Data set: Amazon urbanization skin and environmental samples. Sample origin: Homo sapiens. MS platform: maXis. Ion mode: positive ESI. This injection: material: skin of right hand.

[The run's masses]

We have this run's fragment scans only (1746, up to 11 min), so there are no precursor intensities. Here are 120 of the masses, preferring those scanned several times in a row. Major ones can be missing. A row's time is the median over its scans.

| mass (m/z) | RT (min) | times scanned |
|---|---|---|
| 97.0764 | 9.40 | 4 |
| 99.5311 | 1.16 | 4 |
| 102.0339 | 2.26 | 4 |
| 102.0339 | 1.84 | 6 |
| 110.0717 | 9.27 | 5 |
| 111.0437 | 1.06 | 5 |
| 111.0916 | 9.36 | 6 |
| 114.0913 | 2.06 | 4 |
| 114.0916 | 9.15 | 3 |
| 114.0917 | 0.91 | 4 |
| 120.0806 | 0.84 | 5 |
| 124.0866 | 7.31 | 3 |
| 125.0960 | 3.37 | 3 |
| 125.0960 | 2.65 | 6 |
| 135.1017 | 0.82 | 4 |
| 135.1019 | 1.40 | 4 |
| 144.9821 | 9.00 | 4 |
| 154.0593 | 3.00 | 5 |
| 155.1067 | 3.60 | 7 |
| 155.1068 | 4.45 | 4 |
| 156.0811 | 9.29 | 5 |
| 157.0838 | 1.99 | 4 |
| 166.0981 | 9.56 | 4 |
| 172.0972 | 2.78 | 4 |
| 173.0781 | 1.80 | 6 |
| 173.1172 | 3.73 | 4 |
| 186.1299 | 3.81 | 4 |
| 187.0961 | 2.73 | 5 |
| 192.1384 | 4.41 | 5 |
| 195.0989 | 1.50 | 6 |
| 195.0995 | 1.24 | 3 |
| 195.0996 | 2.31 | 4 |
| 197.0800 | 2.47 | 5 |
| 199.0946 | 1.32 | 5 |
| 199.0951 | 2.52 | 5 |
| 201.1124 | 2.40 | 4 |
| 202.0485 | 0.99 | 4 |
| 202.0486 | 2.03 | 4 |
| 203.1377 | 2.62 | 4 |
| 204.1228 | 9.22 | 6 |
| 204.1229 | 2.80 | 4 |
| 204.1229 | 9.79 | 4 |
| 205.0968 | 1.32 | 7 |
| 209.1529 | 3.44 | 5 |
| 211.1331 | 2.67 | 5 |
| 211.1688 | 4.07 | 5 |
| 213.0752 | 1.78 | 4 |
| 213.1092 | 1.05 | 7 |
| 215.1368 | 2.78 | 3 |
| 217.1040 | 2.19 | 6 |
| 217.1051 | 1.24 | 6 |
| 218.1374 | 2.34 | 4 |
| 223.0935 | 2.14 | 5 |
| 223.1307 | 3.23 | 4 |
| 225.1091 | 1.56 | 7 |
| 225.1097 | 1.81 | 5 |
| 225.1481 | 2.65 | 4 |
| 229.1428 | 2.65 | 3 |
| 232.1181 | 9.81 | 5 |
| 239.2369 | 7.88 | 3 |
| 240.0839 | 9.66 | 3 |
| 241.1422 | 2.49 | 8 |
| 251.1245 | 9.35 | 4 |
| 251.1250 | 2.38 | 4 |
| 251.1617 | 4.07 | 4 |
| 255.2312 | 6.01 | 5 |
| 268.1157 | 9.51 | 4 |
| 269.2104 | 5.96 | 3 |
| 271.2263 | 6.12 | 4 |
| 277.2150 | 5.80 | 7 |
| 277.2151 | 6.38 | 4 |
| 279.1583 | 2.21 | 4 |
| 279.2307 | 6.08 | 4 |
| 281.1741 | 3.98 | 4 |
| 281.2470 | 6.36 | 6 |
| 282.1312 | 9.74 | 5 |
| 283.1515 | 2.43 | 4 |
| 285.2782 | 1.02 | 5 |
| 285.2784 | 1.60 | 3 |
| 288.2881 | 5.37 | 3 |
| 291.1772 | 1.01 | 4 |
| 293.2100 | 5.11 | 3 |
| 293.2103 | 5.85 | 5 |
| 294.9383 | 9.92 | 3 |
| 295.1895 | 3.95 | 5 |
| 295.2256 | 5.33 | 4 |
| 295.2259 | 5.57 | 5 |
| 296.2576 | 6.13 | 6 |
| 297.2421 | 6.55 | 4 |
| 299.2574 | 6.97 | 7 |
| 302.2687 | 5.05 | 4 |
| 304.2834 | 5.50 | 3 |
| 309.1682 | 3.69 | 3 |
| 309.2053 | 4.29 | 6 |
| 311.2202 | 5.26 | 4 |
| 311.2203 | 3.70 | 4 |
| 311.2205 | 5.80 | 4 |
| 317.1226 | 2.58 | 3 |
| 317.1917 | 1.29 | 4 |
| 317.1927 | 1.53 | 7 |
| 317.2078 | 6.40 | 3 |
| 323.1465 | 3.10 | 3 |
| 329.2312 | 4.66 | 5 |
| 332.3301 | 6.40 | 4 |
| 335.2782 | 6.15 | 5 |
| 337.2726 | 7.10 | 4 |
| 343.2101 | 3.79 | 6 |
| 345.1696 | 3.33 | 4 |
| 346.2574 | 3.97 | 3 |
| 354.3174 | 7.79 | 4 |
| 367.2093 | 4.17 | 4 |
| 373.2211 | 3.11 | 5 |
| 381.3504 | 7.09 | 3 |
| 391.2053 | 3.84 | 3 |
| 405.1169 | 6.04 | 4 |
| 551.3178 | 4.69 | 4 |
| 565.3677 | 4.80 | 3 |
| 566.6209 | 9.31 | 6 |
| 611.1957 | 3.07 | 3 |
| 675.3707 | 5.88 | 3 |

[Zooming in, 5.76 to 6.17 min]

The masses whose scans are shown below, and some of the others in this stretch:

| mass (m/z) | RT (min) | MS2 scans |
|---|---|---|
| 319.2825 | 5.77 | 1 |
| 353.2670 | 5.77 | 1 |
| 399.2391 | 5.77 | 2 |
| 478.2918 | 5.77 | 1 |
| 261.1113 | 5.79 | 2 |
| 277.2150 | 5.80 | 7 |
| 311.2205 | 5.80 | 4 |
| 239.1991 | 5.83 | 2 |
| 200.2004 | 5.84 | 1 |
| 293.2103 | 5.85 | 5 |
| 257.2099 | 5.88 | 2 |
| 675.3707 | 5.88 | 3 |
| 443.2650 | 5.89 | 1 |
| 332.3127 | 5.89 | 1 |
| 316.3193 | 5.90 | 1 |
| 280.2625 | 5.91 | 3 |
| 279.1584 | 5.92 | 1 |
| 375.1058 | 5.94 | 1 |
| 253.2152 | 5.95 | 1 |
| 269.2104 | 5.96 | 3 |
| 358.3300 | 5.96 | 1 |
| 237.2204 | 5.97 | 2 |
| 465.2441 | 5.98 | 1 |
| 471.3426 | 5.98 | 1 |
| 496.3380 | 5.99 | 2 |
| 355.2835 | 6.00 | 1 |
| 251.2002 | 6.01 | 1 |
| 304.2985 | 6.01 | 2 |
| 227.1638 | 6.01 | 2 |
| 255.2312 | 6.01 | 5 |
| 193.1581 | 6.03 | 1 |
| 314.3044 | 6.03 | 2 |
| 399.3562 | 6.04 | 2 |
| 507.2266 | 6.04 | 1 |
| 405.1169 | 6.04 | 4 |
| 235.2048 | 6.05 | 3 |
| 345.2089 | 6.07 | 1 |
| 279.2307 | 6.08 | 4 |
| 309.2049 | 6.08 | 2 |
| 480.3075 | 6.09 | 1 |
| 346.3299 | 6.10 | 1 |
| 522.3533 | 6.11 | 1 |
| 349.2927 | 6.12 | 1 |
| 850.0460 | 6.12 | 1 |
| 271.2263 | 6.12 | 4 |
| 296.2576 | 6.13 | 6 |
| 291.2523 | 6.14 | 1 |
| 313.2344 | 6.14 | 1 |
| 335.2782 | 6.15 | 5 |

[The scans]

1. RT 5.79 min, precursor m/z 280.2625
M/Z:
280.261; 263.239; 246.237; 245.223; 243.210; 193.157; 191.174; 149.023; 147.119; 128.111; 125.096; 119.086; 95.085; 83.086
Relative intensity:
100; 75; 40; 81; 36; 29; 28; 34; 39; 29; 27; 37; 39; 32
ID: Small ions: 83.086 C6H11+. Formula: undetermined. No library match.

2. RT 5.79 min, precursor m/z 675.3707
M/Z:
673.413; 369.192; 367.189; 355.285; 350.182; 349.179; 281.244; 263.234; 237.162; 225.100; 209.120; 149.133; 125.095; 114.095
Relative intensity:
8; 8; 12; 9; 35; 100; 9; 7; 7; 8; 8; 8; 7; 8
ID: Small ions: 149.133 C11H17+. Formula: undetermined. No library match.

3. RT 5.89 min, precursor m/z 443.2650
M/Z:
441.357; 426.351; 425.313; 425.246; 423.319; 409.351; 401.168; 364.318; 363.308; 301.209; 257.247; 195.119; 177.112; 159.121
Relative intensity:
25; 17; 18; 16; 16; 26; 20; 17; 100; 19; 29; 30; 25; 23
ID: Tentative composition C23H39O8+. The call may need more than this one scan. Much of the strong signal is not assigned to this ion.

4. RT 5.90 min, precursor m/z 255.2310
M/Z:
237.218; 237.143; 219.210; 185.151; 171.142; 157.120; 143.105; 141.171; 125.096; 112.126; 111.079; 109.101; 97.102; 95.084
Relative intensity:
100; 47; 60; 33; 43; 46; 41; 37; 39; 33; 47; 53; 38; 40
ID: Composition C16H31O2+; not identified further. Much of the strong signal is not assigned to this ion.

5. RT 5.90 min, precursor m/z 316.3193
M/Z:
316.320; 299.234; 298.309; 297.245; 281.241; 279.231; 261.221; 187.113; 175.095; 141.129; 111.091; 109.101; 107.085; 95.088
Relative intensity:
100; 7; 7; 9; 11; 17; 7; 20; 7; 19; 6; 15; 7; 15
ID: Mass differences fit H2O to 298.309. Small ions: 109.101 C8H13+, 107.085 C8H11+. Formula: undetermined. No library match.

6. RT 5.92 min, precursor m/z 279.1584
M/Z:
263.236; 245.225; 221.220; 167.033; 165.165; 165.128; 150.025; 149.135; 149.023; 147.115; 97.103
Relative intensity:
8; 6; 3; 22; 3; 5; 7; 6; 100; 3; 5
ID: Likely formula C16H22O4 ([M+H]+, ion C16H23O4+). Estimated probability 0.90. Likely class: Benzene and substituted derivatives.
Peaks:
149.023 = C8H5O3+
165.128 = C11H17O+
167.033 = C8H7O4+

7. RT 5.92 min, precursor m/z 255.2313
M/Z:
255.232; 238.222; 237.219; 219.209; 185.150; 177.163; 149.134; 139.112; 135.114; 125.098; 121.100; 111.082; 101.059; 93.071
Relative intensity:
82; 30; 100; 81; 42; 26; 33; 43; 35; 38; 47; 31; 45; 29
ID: Composition C16H31O2+; not identified further. This scan alone may not settle the call.

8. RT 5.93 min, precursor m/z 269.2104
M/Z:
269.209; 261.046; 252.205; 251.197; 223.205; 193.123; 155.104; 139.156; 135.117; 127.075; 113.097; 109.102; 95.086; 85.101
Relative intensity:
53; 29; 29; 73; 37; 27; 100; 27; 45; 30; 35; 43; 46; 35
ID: Tentative composition C16H29O3+. Much of the strong signal is not assigned to this ion.

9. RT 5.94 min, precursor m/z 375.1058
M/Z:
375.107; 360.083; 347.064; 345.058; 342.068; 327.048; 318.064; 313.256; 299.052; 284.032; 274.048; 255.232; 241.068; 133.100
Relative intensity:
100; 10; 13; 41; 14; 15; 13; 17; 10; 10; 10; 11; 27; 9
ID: Formula: undetermined. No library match.

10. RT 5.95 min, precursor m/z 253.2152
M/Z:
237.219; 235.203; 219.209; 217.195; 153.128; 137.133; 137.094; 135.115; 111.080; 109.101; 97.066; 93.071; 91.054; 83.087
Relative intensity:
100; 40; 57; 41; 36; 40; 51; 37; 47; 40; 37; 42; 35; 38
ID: Tentative composition C16H29O2+.

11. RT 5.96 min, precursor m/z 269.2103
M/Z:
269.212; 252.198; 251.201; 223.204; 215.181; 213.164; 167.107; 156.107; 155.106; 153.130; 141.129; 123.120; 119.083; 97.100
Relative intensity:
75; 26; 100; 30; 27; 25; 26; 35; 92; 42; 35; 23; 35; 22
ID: Tentative composition C16H29O3+. Much of the strong signal is not assigned to this ion.

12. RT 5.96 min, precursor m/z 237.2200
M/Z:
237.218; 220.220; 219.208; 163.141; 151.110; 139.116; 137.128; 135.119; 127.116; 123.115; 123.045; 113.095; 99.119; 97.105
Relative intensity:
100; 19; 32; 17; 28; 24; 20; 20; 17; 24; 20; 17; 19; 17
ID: Mass differences fit H2O to 219.208. Formula: undetermined. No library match.

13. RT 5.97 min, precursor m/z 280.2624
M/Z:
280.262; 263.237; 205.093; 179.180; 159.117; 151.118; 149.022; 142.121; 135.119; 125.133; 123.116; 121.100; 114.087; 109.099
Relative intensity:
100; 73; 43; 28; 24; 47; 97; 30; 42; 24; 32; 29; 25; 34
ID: Tentative composition C18H34NO+. Much of the strong signal is not assigned to this ion.

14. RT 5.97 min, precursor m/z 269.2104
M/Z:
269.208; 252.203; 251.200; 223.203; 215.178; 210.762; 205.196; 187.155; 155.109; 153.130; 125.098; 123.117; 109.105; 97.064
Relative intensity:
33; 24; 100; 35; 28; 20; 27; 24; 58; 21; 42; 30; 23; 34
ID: Tentative composition C16H29O3+. Much of the strong signal is not assigned to this ion.

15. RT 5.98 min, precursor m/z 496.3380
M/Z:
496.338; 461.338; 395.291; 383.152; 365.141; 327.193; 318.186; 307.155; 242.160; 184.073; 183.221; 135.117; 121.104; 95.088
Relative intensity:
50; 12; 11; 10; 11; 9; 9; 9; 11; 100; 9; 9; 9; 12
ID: Lipid: LPC 16:0 (C24H50NO7P, [M+H]+).
Peaks:
135.117 = C10H15+
184.073 = C5H15NO4P+
327.193 = C14H32O6P+
395.291 = C20H44O5P+
496.338 = C24H51NO7P+ precursor

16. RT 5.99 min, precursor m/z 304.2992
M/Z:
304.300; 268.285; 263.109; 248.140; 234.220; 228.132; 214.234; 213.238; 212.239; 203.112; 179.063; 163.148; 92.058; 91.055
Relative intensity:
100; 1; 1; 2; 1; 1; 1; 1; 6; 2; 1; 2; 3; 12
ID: Composition C21H38N+; not identified further.

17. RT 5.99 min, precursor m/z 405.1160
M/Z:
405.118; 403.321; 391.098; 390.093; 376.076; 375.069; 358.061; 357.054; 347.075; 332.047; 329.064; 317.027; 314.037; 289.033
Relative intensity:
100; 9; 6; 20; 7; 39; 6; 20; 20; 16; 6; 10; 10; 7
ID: Likely formula C20H20O9 ([M+H]+, ion C20H21O9+). Estimated probability 0.94. Likely class: Flavonoids.
Peaks:
289.033 = C14H9O7+
317.027 = C15H9O8+ loss of C5H12O
329.064 = C17H13O7+ loss of C3H8O2
347.075 = C17H15O8+ loss of C3H6O
375.069 = C18H15O9+ loss of C2H6
376.076 = C18H16O9+•
390.093 = C19H18O9+•
405.118 = C20H21O9+ precursor
Candidates for C20H20O9 [M+H]+, with the chance of each:
COc1ccc(-c2oc3c(OC)c(OC)c(O)c(O)c3c(=O)c2OC)cc1OC: 0.16
5,7-Dihydroxy-3,6,8,3',4'-pentamethoxyflavone, COc1ccc(-c2oc3c(OC)c(O)c(OC)c(O)c3c(=O)c2OC)cc1OC: 0.11
3,5-dihydroxy-6,7,8,3',4'-pentamethoxyflavone, COc1ccc(-c2oc3c(OC)c(OC)c(OC)c(O)c3c(=O)c2O)cc1OC: 0.04
something else: 0.69

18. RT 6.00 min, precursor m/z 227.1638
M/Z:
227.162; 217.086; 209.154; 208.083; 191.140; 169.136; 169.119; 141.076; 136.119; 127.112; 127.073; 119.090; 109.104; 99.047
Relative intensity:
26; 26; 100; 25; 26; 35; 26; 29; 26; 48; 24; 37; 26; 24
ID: Composition C13H23O3+; not identified further. Much of the strong signal is not assigned to this ion.

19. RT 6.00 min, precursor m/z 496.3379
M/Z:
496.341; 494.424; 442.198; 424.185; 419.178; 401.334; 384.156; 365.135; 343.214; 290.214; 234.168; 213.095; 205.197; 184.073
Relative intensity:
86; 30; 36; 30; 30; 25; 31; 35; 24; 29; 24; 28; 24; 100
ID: Formula: undetermined. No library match.

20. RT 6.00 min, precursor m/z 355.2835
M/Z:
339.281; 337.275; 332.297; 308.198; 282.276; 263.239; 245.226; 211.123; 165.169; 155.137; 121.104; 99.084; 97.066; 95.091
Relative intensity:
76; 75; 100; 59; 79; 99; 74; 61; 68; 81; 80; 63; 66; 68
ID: Tentative composition C21H39O4+. Much of the strong signal is not assigned to this ion.

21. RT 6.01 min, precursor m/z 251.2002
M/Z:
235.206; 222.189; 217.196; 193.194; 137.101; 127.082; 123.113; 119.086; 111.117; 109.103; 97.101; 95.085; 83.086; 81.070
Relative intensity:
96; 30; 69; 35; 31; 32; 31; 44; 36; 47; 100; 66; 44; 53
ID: Composition C16H27O2+; not identified further.

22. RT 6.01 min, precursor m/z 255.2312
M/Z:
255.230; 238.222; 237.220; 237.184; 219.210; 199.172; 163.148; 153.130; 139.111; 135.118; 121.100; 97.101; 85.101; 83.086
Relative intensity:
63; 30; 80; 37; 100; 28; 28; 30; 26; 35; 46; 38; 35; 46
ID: Composition C16H31O2+; not identified further.

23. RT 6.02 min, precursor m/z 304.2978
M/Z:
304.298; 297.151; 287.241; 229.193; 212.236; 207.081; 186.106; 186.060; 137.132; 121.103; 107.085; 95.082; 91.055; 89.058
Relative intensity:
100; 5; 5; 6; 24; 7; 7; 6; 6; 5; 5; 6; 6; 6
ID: Composition C21H38N+; not identified further. This scan alone may not settle the call.

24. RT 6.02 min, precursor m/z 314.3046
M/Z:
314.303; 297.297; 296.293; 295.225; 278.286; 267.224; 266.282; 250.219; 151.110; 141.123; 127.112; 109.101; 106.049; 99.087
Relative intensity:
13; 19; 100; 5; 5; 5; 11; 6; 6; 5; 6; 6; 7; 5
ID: Likely formula C19H39NO2 ([M+H]+, ion C19H40NO2+). Estimated probability 0.98.
Peaks:
109.101 = C8H13+
127.112 = C8H15O+
278.286 = C19H36N+ loss of 2 H2O
296.293 = C19H38NO+ loss of H2O
314.303 = C19H40NO2+ precursor

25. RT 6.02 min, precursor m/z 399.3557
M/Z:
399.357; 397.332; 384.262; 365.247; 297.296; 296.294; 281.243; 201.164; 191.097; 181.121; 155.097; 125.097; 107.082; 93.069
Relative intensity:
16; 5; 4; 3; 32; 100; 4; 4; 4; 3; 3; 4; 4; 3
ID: Likely formula C23H46N2O3 ([M+H]+, ion C23H47N2O3+). This scan alone may not settle the call. Estimated probability 0.77.
Peaks:
201.164 = C15H21+
296.294 = C19H38NO+
399.357 = C23H47N2O3+ precursor
Candidates for C23H46N2O3 [M+H]+, with the chance of each:
pendecamaine, CCCCCCCCCCCCCCCC(=O)NCCC[N+](C)(C)CC(=O)[O-]: 0.36
something else: 0.64

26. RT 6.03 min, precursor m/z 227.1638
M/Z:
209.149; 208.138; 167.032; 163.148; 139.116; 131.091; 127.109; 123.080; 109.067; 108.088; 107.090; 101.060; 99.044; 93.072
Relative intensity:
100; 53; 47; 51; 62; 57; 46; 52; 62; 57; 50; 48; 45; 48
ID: Composition C13H23O3+; not identified further. Much of the strong signal is not assigned to this ion.

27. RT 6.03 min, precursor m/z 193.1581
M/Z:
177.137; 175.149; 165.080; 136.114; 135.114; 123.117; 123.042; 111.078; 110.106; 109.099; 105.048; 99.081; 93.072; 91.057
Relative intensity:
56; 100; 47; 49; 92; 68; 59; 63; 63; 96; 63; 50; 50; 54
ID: Composition C13H21O+; not identified further. Much of the strong signal is not assigned to this ion.

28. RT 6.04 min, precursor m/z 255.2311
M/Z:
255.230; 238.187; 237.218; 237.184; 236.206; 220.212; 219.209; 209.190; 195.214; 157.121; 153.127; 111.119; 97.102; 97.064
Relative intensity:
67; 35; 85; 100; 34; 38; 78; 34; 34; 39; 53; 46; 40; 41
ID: Composition C16H31O2+; not identified further. Much of the strong signal is not assigned to this ion.

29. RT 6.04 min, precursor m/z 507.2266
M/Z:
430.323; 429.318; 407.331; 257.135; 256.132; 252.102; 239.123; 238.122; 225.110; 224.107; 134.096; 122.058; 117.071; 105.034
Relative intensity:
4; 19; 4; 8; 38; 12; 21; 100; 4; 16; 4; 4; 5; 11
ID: Formula C32H30N2O4, ion [M+H]+. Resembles Asperphenamate (O=C(NC(COC(=O)C(Cc1ccccc1)NC(=O)c1ccccc1)Cc1ccccc1)c1ccccc1) but not peak for peak; possibly an isomer. (Organic acids and derivatives > Carboxylic acids and derivatives).
Peaks:
105.034 = C7H5O+
117.071 = C9H9+
134.096 = C9H12N+
224.107 = C15H14NO+
238.122 = C16H16NO+
252.102 = C16H14NO2+
256.132 = C16H18NO2+

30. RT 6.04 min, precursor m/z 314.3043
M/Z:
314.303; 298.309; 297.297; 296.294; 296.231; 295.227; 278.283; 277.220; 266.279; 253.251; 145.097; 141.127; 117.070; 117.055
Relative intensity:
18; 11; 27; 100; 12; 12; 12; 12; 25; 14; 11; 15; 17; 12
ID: Tentative composition C19H40NO2+.

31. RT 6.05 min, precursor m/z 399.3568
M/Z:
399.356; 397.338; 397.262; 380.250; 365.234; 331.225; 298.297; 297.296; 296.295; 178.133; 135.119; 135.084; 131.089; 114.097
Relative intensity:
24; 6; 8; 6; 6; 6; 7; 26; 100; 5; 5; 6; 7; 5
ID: Likely formula C23H46N2O3 ([M+H]+, ion C23H47N2O3+). Estimated probability 0.83. Likely class: Carboxylic acids and derivatives.
Peaks:
296.295 = C19H38NO+
399.356 = C23H47N2O3+ precursor
Candidates for C23H46N2O3 [M+H]+, with the chance of each:
pendecamaine, CCCCCCCCCCCCCCCC(=O)NCCC[N+](C)(C)CC(=O)[O-]: 0.50
something else: 0.50

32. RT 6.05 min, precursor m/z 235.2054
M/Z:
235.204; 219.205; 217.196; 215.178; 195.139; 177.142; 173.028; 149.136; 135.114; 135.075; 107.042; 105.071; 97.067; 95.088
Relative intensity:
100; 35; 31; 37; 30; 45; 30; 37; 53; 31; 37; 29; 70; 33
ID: Tentative composition C16H27O+. Much of the strong signal is not assigned to this ion.

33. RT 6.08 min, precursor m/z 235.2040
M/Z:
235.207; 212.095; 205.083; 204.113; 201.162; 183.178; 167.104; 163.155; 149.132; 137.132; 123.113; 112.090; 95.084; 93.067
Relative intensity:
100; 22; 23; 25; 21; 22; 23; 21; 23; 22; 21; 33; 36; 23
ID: Tentative composition C16H27O+. This scan alone may not settle the call. Much of the strong signal is not assigned to this ion.

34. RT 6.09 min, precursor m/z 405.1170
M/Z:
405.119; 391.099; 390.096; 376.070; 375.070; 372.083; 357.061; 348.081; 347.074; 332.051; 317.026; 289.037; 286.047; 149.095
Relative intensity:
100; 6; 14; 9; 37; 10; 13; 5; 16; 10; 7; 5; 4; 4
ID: Likely formula C20H20O9 ([M+H]+, ion C20H21O9+). Estimated probability 0.99.
Peaks:
149.095 = C10H13O+
286.047 = C15H10O6+•
332.051 = C16H12O8+•
347.074 = C17H15O8+ loss of C3H6O
357.061 = C18H13O8+
372.083 = C19H16O8+•
375.070 = C18H15O9+ loss of C2H6
390.096 = C19H18O9+•
405.119 = C20H21O9+ precursor

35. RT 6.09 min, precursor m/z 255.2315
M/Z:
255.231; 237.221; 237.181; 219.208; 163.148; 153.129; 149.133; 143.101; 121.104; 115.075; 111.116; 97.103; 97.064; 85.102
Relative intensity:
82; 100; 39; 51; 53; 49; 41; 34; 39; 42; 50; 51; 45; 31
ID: Composition C16H31O2+; not identified further. Much of the strong signal is not assigned to this ion.

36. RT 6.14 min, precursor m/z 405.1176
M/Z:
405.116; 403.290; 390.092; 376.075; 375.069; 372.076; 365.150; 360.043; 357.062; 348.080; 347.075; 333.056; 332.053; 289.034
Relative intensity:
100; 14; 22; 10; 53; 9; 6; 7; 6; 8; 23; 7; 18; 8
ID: Likely formula C20H20O9 ([M+H]+, ion C20H21O9+). Estimated probability 0.82. Likely class: Flavonoids.
Peaks:
289.034 = C14H9O7+
332.053 = C16H12O8+•
347.075 = C17H15O8+ loss of C3H6O
357.062 = C18H13O8+
375.069 = C18H15O9+ loss of C2H6
390.092 = C19H18O9+•
405.116 = C20H21O9+ precursor
Candidates for C20H20O9 [M+H]+, with the chance of each:
5,4'-Dihydroxy-3,6,7,8,3'-pentamethoxyflavone, COc1cc(-c2oc3c(OC)c(OC)c(OC)c(O)c3c(=O)c2OC)ccc1O: 0.13
COc1ccc(-c2oc3c(OC)c(OC)c(O)c(O)c3c(=O)c2OC)cc1OC: 0.08
5,3'-dihydroxy-3,6,7,8,4'-pentamethoxyflavone, COc1ccc(-c2oc3c(OC)c(OC)c(OC)c(O)c3c(=O)c2OC)cc1O: 0.04
3,5-dihydroxy-6,7,8,3',4'-pentamethoxyflavone, COc1ccc(-c2oc3c(OC)c(OC)c(OC)c(O)c3c(=O)c2O)cc1OC: 0.04
something else: 0.71

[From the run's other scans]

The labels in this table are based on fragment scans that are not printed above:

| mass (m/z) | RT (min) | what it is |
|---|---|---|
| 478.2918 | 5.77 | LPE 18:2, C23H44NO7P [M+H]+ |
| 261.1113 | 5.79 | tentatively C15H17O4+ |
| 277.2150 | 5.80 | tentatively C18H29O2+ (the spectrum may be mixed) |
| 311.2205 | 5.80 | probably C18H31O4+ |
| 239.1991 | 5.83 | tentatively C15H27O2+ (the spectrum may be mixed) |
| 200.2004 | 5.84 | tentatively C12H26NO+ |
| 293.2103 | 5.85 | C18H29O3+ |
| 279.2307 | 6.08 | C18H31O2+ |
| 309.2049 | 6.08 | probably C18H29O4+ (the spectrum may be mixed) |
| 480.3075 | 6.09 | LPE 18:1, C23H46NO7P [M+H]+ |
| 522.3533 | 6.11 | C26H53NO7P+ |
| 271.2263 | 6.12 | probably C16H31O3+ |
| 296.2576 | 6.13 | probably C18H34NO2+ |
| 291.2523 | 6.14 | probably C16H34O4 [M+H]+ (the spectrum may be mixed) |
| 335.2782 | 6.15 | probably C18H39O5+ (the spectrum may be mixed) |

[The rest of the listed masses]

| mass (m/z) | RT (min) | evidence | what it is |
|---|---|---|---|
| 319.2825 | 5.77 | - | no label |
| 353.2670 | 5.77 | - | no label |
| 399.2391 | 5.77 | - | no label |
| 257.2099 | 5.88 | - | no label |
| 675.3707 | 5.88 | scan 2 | no label |
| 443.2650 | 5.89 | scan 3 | tentatively C23H39O8+ (the spectrum may be mixed) |
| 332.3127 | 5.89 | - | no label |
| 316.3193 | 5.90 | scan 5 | no label |
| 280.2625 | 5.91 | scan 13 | tentatively C18H34NO+ (the spectrum may be mixed) |
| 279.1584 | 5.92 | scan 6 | probably C16H22O4 [M+H]+ |
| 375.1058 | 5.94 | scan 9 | no label |
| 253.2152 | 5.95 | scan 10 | tentatively C16H29O2+ |
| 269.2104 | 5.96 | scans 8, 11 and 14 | tentatively C16H29O3+ (the spectrum may be mixed) |
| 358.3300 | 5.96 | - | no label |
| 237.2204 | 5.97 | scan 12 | no label |
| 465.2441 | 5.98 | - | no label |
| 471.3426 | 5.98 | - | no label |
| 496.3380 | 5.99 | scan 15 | LPC 16:0, C24H50NO7P [M+H]+ |
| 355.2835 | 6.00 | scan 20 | tentatively C21H39O4+ (the spectrum may be mixed) |
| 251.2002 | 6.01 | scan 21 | probably C16H27O2+ |
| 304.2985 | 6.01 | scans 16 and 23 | probably C21H38N+ |
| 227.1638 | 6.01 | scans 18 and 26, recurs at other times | probably C13H23O3+ (the spectrum may be mixed) (perhaps background, or a peak's tail) |
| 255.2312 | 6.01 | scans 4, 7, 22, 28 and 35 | probably C16H31O2+ (the spectrum may be mixed) |
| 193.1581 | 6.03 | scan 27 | probably C13H21O+ (the spectrum may be mixed) |
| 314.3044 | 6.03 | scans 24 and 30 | probably C19H39NO2 [M+H]+ |
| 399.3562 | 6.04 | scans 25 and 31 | probably C23H46N2O3 [M+H]+ |
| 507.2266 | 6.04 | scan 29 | tentatively Asperphenamate or an isomer, C32H30N2O4 [M+H]+ |
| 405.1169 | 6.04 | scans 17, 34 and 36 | probably C20H20O9 [M+H]+ |
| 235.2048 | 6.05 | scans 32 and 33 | tentatively C16H27O+ (the spectrum may be mixed) |
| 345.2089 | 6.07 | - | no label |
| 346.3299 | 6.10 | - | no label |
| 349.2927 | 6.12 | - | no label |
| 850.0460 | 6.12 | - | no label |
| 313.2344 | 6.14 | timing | probably [M+Na]+ of the molecule that gives 291.2523 (C16H34O4) |

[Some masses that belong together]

- At 6.14 min, 2 masses probably come from one molecule, C16H34O4: 291.2523 [M+H]+ and 313.2344 [M+Na]+.